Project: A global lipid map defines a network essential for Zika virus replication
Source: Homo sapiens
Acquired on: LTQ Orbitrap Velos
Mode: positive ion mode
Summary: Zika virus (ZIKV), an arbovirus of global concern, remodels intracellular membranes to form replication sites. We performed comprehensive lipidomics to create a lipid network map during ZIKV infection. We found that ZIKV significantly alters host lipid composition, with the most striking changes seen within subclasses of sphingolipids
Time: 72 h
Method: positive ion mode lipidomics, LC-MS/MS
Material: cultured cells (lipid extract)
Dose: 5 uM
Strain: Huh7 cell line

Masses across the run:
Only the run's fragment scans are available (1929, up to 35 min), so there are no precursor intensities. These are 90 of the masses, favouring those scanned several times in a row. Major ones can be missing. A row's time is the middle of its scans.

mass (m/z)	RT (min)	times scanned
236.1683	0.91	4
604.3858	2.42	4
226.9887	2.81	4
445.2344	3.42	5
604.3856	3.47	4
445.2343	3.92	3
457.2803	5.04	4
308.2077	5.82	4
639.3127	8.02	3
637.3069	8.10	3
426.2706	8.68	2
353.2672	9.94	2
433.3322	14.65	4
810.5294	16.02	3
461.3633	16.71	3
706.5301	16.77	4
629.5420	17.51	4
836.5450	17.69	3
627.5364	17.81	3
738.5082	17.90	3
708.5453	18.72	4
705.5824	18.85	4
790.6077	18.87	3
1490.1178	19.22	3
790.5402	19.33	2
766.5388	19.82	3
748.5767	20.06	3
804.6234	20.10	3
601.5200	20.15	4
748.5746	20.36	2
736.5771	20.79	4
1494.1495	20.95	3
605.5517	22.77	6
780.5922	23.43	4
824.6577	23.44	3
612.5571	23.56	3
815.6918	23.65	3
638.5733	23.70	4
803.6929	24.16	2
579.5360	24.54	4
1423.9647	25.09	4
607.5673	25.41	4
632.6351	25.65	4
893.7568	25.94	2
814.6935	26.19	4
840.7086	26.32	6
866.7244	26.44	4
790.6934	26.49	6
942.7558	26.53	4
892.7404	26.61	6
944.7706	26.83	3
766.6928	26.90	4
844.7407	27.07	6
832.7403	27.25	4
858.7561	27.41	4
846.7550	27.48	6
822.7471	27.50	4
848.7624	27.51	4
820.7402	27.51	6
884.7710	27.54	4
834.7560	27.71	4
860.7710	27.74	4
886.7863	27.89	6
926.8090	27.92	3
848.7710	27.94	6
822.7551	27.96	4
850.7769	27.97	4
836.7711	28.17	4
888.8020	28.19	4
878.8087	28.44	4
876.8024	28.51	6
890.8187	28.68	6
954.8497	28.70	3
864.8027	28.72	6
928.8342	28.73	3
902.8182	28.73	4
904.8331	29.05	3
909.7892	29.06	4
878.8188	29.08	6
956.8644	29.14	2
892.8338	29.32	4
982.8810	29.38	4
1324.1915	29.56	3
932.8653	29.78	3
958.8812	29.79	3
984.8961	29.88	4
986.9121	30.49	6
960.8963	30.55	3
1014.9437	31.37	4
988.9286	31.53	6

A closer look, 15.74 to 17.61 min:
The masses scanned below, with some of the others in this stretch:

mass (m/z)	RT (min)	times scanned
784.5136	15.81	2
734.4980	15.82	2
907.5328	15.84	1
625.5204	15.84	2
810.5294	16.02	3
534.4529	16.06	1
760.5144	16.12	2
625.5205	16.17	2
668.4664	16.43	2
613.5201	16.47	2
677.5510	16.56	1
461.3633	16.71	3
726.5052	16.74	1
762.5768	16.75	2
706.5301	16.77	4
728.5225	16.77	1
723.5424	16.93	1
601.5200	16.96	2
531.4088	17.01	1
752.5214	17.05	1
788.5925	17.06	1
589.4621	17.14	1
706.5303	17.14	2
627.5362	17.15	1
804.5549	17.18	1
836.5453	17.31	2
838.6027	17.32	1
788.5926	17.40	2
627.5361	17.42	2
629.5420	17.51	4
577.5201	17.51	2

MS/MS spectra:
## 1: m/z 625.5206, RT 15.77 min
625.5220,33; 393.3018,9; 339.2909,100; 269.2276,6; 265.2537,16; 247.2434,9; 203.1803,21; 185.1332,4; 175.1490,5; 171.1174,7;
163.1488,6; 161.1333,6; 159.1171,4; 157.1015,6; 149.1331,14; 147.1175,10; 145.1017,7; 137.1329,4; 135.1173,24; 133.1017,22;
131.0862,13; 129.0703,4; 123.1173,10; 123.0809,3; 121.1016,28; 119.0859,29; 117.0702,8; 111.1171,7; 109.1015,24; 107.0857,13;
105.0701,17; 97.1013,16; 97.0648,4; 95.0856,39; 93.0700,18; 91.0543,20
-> C41H69O4+; most likely C41H70O5 as [M+H-H2O]+. No structure assigned. Estimated probability 0.98.
Assigned peaks:
91.0543 C7H7+
93.0700 C7H9+
95.0856 C7H11+
97.0648 C6H9O+
97.1013 C7H13+
105.0701 C8H9+
107.0857 C8H11+
109.1015 C8H13+
111.1171 C8H15+
117.0702 C9H9+
119.0859 C9H11+
121.1016 C9H13+
123.1173 C9H15+
129.0703 C10H9+
131.0862 C10H11+
133.1017 C10H13+
135.1173 C10H15+
137.1329 C10H17+
145.1017 C11H13+
147.1175 C11H15+
149.1331 C11H17+
157.1015 C12H13+
159.1171 C12H15+
161.1333 C12H17+
163.1488 C12H19+
171.1174 C13H15+
175.1490 C13H19+
203.1803 C15H23+
247.2434 C18H31+
265.2537 C18H33O+
269.2276 C20H29+
339.2909 C21H39O3+
393.3018 C24H41O4+
625.5220 C41H69O4+ precursor

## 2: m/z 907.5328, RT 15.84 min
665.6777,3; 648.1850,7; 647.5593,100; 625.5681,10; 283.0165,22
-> Probably PI 38:5, C47H81O13P, as [M+Na]+. Estimated probability 0.78.
Assigned peaks:
647.5593 C39H76NaO5+

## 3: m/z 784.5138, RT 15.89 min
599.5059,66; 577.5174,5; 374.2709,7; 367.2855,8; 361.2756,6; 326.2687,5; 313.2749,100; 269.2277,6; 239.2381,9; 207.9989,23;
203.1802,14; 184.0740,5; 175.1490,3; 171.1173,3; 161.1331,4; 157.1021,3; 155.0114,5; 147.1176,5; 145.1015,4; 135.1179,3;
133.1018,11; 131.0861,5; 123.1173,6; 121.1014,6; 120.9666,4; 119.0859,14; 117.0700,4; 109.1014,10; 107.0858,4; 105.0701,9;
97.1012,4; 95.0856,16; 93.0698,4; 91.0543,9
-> [M+H]+ of PS 36:4, C42H74NO10P (rule-based lipid annotation).
Assigned peaks:
91.0543 C7H7+
93.0698 C7H9+
95.0856 C7H11+
97.1012 C7H13+
105.0701 C8H9+
109.1014 C8H13+
119.0859 C9H11+
121.1014 C9H13+
123.1173 C9H15+
131.0861 C10H11+
133.1018 C10H13+
147.1176 C11H15+
155.0114 C3H8O5P+
203.1802 C15H23+
239.2381 C16H31O+
269.2277 C20H29+
313.2749 C19H37O3+
326.2687 C19H36NO3+
361.2756 C23H37O3+
367.2855 C22H39O4+
374.2709 C23H36NO3+
599.5059 C39H67O4+

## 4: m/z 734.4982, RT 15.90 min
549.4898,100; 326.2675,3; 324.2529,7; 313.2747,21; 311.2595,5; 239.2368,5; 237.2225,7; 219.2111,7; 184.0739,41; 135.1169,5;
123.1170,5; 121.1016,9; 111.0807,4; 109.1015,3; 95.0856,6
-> [M+H]+ of PS 32:1, C38H72NO10P (rule-based lipid annotation).
Assigned peaks:
95.0856 C7H11+
121.1016 C9H13+
123.1170 C9H15+
135.1169 C10H15+
219.2111 C16H27+
237.2225 C16H29O+
239.2368 C16H31O+
311.2595 C19H35O3+
313.2747 C19H37O3+
324.2529 C19H34NO3+
549.4898 C35H65O4+

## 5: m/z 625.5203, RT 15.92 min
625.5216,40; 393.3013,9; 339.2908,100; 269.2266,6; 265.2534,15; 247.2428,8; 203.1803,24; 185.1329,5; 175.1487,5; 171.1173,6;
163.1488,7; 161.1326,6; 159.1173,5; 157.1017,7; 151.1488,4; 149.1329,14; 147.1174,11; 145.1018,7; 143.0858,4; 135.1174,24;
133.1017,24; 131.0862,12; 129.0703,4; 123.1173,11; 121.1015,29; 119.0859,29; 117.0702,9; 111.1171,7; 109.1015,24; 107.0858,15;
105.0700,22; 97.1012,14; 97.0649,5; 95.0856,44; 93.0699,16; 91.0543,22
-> Composition C41H69O4+; not identified further. Estimated probability 0.98. Likely class: Glycerolipids.
Assigned peaks:
91.0543 C7H7+
93.0699 C7H9+
95.0856 C7H11+
97.0649 C6H9O+
97.1012 C7H13+
105.0700 C8H9+
107.0858 C8H11+
109.1015 C8H13+
111.1171 C8H15+
117.0702 C9H9+
119.0859 C9H11+
121.1015 C9H13+
123.1173 C9H15+
129.0703 C10H9+
131.0862 C10H11+
133.1017 C10H13+
135.1174 C10H15+
143.0858 C11H11+
145.1018 C11H13+
147.1174 C11H15+
149.1329 C11H17+
151.1488 C11H19+
157.1017 C12H13+
159.1173 C12H15+
161.1326 C12H17+
163.1488 C12H19+
171.1173 C13H15+
175.1487 C13H19+
185.1329 C14H17+
203.1803 C15H23+
247.2428 C18H31+
265.2534 C18H33O+
269.2266 C20H29+
339.2908 C21H39O3+
393.3013 C24H41O4+
625.5216 C41H69O4+ precursor

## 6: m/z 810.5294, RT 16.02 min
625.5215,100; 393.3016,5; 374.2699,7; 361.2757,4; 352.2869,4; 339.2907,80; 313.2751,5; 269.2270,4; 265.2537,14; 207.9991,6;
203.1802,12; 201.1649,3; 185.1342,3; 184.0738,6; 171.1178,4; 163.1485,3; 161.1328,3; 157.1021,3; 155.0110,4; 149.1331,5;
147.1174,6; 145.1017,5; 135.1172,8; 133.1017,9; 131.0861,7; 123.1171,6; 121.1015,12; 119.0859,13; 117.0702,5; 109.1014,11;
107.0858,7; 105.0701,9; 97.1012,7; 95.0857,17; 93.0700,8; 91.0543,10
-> phosphatidylserine; PS 38:5; C44H76NO10P; [M+H]+.
Assigned peaks:
91.0543 C7H7+
93.0700 C7H9+
95.0857 C7H11+
97.1012 C7H13+
105.0701 C8H9+
107.0858 C8H11+
109.1014 C8H13+
117.0702 C9H9+
119.0859 C9H11+
121.1015 C9H13+
123.1171 C9H15+
131.0861 C10H11+
133.1017 C10H13+
135.1172 C10H15+
145.1017 C11H13+
147.1174 C11H15+
149.1331 C11H17+
171.1178 C13H15+
203.1802 C15H23+
265.2537 C18H33O+
313.2751 C19H37O3+
339.2907 C21H39O3+
374.2699 C23H36NO3+
393.3016 C24H41O4+

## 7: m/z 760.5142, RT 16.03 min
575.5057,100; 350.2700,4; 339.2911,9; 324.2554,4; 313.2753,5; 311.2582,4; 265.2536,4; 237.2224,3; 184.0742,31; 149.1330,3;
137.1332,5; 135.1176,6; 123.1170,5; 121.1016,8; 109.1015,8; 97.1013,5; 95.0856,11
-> Level 3: PS 34:2 | C40H74NO10P | [M+H]+. Only the total of carbons and double bonds is known.
Assigned peaks:
95.0856 C7H11+
97.1013 C7H13+
109.1015 C8H13+
121.1016 C9H13+
123.1170 C9H15+
135.1176 C10H15+
137.1332 C10H17+
265.2536 C18H33O+
311.2582 C19H35O3+
313.2753 C19H37O3+
324.2554 C19H34NO3+
339.2911 C21H39O3+
350.2700 C21H36NO3+
575.5057 C37H67O4+

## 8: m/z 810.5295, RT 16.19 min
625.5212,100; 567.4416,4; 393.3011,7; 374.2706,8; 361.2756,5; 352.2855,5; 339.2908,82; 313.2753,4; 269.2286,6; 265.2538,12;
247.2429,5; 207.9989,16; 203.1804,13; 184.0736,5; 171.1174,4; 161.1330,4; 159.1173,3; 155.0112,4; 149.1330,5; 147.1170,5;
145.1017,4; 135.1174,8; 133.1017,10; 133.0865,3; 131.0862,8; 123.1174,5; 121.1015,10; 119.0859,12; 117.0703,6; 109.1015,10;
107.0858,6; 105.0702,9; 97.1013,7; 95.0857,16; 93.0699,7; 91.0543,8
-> phosphatidylserine; PS 38:5; C44H76NO10P; [M+H]+.
Assigned peaks:
91.0543 C7H7+
93.0699 C7H9+
95.0857 C7H11+
97.1013 C7H13+
105.0702 C8H9+
107.0858 C8H11+
109.1015 C8H13+
117.0703 C9H9+
119.0859 C9H11+
121.1015 C9H13+
123.1174 C9H15+
131.0862 C10H11+
133.1017 C10H13+
135.1174 C10H15+
145.1017 C11H13+
147.1170 C11H15+
149.1330 C11H17+
161.1330 C12H17+
171.1174 C13H15+
203.1804 C15H23+
247.2429 C18H31+
265.2538 C18H33O+
339.2908 C21H39O3+
352.2855 C21H38NO3+
361.2756 C23H37O3+
374.2706 C23H36NO3+
393.3011 C24H41O4+

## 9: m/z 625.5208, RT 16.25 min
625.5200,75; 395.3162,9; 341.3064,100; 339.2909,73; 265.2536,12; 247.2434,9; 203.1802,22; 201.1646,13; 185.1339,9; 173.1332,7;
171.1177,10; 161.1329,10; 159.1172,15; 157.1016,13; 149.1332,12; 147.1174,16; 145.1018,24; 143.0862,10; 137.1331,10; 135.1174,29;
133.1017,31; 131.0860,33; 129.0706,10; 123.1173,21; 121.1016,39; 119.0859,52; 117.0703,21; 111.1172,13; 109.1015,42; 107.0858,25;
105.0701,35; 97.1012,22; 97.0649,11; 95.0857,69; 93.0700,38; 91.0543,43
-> Composition C41H69O4+; not identified further. Estimated probability 0.95. Likely class: Glycerolipids.
Assigned peaks:
91.0543 C7H7+
93.0700 C7H9+
95.0857 C7H11+
97.0649 C6H9O+
97.1012 C7H13+
105.0701 C8H9+
107.0858 C8H11+
109.1015 C8H13+
111.1172 C8H15+
117.0703 C9H9+
119.0859 C9H11+
121.1016 C9H13+
123.1173 C9H15+
129.0706 C10H9+
131.0860 C10H11+
133.1017 C10H13+
135.1174 C10H15+
137.1331 C10H17+
143.0862 C11H11+
145.1018 C11H13+
147.1174 C11H15+
149.1332 C11H17+
157.1016 C12H13+
159.1172 C12H15+
161.1329 C12H17+
171.1177 C13H15+
173.1332 C13H17+
185.1339 C14H17+
201.1646 C15H21+
203.1802 C15H23+
247.2434 C18H31+
265.2536 C18H33O+
339.2909 C21H39O3+
341.3064 C21H41O3+
395.3162 C24H43O4+
625.5200 C41H69O4+ precursor

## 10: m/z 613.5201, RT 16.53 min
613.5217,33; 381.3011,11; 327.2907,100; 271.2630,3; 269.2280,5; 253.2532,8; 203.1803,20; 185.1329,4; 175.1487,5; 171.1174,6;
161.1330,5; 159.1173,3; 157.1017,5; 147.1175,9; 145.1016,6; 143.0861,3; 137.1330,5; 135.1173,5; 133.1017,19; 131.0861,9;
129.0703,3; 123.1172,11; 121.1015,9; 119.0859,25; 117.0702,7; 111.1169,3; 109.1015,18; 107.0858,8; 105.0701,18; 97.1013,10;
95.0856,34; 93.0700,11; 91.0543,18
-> Ion formula probably C40H69O4+.
Assigned peaks:
91.0543 C7H7+
93.0700 C7H9+
95.0856 C7H11+
97.1013 C7H13+
105.0701 C8H9+
107.0858 C8H11+
109.1015 C8H13+
117.0702 C9H9+
119.0859 C9H11+
121.1015 C9H13+
123.1172 C9H15+
131.0861 C10H11+
133.1017 C10H13+
135.1173 C10H15+
137.1330 C10H17+
145.1016 C11H13+
147.1175 C11H15+
157.1017 C12H13+
161.1330 C12H17+
171.1174 C13H15+
175.1487 C13H19+
203.1803 C15H23+
253.2532 C17H33O+
269.2280 C20H29+
327.2907 C20H39O3+
381.3011 C23H41O4+
613.5217 C40H69O4+ precursor

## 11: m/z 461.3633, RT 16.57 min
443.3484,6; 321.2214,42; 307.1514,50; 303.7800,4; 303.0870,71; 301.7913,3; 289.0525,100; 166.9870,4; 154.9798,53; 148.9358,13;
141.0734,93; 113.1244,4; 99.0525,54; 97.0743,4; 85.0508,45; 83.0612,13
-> Composition C29H49O4+; not identified further. A better scan would help confirm this. Some main peaks are unassigned, so the spectrum may be mixed.

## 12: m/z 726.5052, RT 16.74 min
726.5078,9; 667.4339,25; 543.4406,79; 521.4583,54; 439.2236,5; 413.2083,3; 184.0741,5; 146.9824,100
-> C38H74NNaO8P+; most likely C38H74NO8P as [M+Na]+. No structure assigned. Estimated probability 0.87.
Assigned peaks:
146.9824 C2H5NaO4P+
439.2236 C21H37NaO6P+
521.4583 C33H61O4+
667.4339 C35H65NaO8P+ loss of C3H9N
726.5078 C38H74NNaO8P+ precursor

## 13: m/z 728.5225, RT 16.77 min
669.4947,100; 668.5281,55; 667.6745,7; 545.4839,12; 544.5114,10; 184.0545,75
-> Ion formula probably C40H75NO8P+. A better scan would help confirm this. Some main peaks are unassigned, so the spectrum may be mixed.

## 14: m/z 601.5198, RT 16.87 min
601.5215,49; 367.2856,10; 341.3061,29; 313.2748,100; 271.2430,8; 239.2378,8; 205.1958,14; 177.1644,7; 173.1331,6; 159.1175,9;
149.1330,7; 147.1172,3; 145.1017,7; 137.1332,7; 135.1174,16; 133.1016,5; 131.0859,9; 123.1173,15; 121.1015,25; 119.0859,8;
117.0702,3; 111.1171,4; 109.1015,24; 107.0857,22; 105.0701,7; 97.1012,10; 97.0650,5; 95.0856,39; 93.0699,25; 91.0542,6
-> C39H69O4+; most likely C39H70O5 as [M+H-H2O]+. No structure assigned. Estimated probability 0.84.
Assigned peaks:
91.0542 C7H7+
93.0699 C7H9+
95.0856 C7H11+
97.0650 C6H9O+
97.1012 C7H13+
105.0701 C8H9+
107.0857 C8H11+
109.1015 C8H13+
119.0859 C9H11+
121.1015 C9H13+
123.1173 C9H15+
131.0859 C10H11+
133.1016 C10H13+
135.1174 C10H15+
137.1332 C10H17+
145.1017 C11H13+
149.1330 C11H17+
159.1175 C12H15+
173.1331 C13H17+
177.1644 C13H21+
205.1958 C15H25+
239.2378 C16H31O+
271.2430 C20H31+
313.2748 C19H37O3+
341.3061 C21H41O3+
367.2856 C22H39O4+
601.5215 C39H69O4+ precursor

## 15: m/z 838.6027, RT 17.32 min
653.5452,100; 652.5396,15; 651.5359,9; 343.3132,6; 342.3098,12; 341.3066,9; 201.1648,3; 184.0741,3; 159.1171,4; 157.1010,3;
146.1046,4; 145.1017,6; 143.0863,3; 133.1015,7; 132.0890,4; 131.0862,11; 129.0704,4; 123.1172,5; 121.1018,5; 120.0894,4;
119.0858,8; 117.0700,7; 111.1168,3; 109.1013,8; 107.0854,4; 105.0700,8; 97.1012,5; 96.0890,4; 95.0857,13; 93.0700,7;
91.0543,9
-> Fragments with one fitting formula: 145.1017 C11H13+, 133.1015 C10H13+, 131.0862 C10H11+, 123.1172 C9H15+, 119.0858 C9H11+, 117.0700 C9H9+, 109.1013 C8H13+, 105.0700 C8H9+, 95.0857 C7H11+, 93.0700 C7H9+, 91.0543 C7H7+.

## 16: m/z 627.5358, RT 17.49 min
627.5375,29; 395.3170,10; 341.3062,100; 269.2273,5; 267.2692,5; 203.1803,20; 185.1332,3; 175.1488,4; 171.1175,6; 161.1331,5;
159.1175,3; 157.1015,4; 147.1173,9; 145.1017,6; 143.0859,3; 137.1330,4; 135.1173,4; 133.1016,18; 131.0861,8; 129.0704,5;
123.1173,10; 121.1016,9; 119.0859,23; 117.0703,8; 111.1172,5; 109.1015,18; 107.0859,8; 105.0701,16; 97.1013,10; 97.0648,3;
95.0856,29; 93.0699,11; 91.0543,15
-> Ion formula probably C41H71O4+.
Assigned peaks:
91.0543 C7H7+
93.0699 C7H9+
95.0856 C7H11+
97.1013 C7H13+
105.0701 C8H9+
107.0859 C8H11+
109.1015 C8H13+
111.1172 C8H15+
117.0703 C9H9+
119.0859 C9H11+
121.1016 C9H13+
123.1173 C9H15+
129.0704 C10H9+
131.0861 C10H11+
133.1016 C10H13+
135.1173 C10H15+
137.1330 C10H17+
145.1017 C11H13+
147.1173 C11H15+
161.1331 C12H17+
171.1175 C13H15+
203.1803 C15H23+
267.2692 C18H35O+
269.2273 C20H29+
341.3062 C21H41O3+
395.3170 C24H43O4+
627.5375 C41H71O4+ precursor

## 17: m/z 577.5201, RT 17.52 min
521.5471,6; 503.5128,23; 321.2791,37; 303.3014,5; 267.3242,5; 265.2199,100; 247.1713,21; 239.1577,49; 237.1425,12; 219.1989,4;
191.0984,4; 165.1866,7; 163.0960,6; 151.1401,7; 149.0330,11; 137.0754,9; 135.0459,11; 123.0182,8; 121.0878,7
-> Ion formula probably C37H69O4+. Some main peaks are unassigned, so the spectrum may be mixed.

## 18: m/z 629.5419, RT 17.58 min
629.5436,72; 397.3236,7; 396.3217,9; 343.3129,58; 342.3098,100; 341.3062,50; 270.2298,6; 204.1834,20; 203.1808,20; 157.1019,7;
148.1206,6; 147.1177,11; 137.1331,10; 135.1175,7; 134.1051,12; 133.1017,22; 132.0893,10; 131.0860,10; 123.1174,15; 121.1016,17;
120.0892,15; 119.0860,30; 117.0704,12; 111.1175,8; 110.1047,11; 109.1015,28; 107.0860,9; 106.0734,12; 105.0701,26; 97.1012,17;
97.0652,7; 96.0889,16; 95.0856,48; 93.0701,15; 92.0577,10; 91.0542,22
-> Ion formula probably C41H71O4+. What was isolated is the M+2 isotope of that ion. Estimated probability 0.64.

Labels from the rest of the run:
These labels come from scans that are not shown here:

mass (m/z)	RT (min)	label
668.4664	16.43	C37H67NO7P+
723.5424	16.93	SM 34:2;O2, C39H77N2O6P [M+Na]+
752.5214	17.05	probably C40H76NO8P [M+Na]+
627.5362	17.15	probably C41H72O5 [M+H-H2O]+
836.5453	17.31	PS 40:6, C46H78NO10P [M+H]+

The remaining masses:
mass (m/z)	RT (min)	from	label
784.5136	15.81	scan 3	PS 36:4, C42H74NO10P [M+H]+
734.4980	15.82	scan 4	PS 32:1, C38H72NO10P [M+H]+
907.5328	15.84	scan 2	likely PI 38:5, C47H81O13P [M+Na]+
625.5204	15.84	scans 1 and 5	probably C41H70O5 [M+H-H2O]+
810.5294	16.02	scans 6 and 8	PS 38:5, C44H76NO10P [M+H]+
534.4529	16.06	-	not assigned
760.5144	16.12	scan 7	PS 34:2, C40H74NO10P [M+H]+
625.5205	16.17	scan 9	C41H69O4+
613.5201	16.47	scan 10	tentatively C40H69O4+
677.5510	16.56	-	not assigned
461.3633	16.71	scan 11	probably C29H49O4+ (the spectrum may be mixed)
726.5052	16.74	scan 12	probably C38H74NO8P [M+Na]+
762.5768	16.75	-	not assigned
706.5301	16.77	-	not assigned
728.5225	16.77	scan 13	tentatively C40H75NO8P+ (the spectrum may be mixed)
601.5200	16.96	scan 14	probably C39H70O5 [M+H-H2O]+
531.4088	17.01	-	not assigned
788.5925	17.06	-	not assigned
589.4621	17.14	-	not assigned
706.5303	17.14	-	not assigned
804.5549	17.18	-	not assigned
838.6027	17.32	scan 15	not assigned
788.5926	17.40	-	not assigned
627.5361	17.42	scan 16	tentatively C41H71O4+
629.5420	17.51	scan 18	perhaps an isotope peak of C41H71O4+
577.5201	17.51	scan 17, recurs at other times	tentatively C37H69O4+ (the spectrum may be mixed) (perhaps background, or a peak's tail)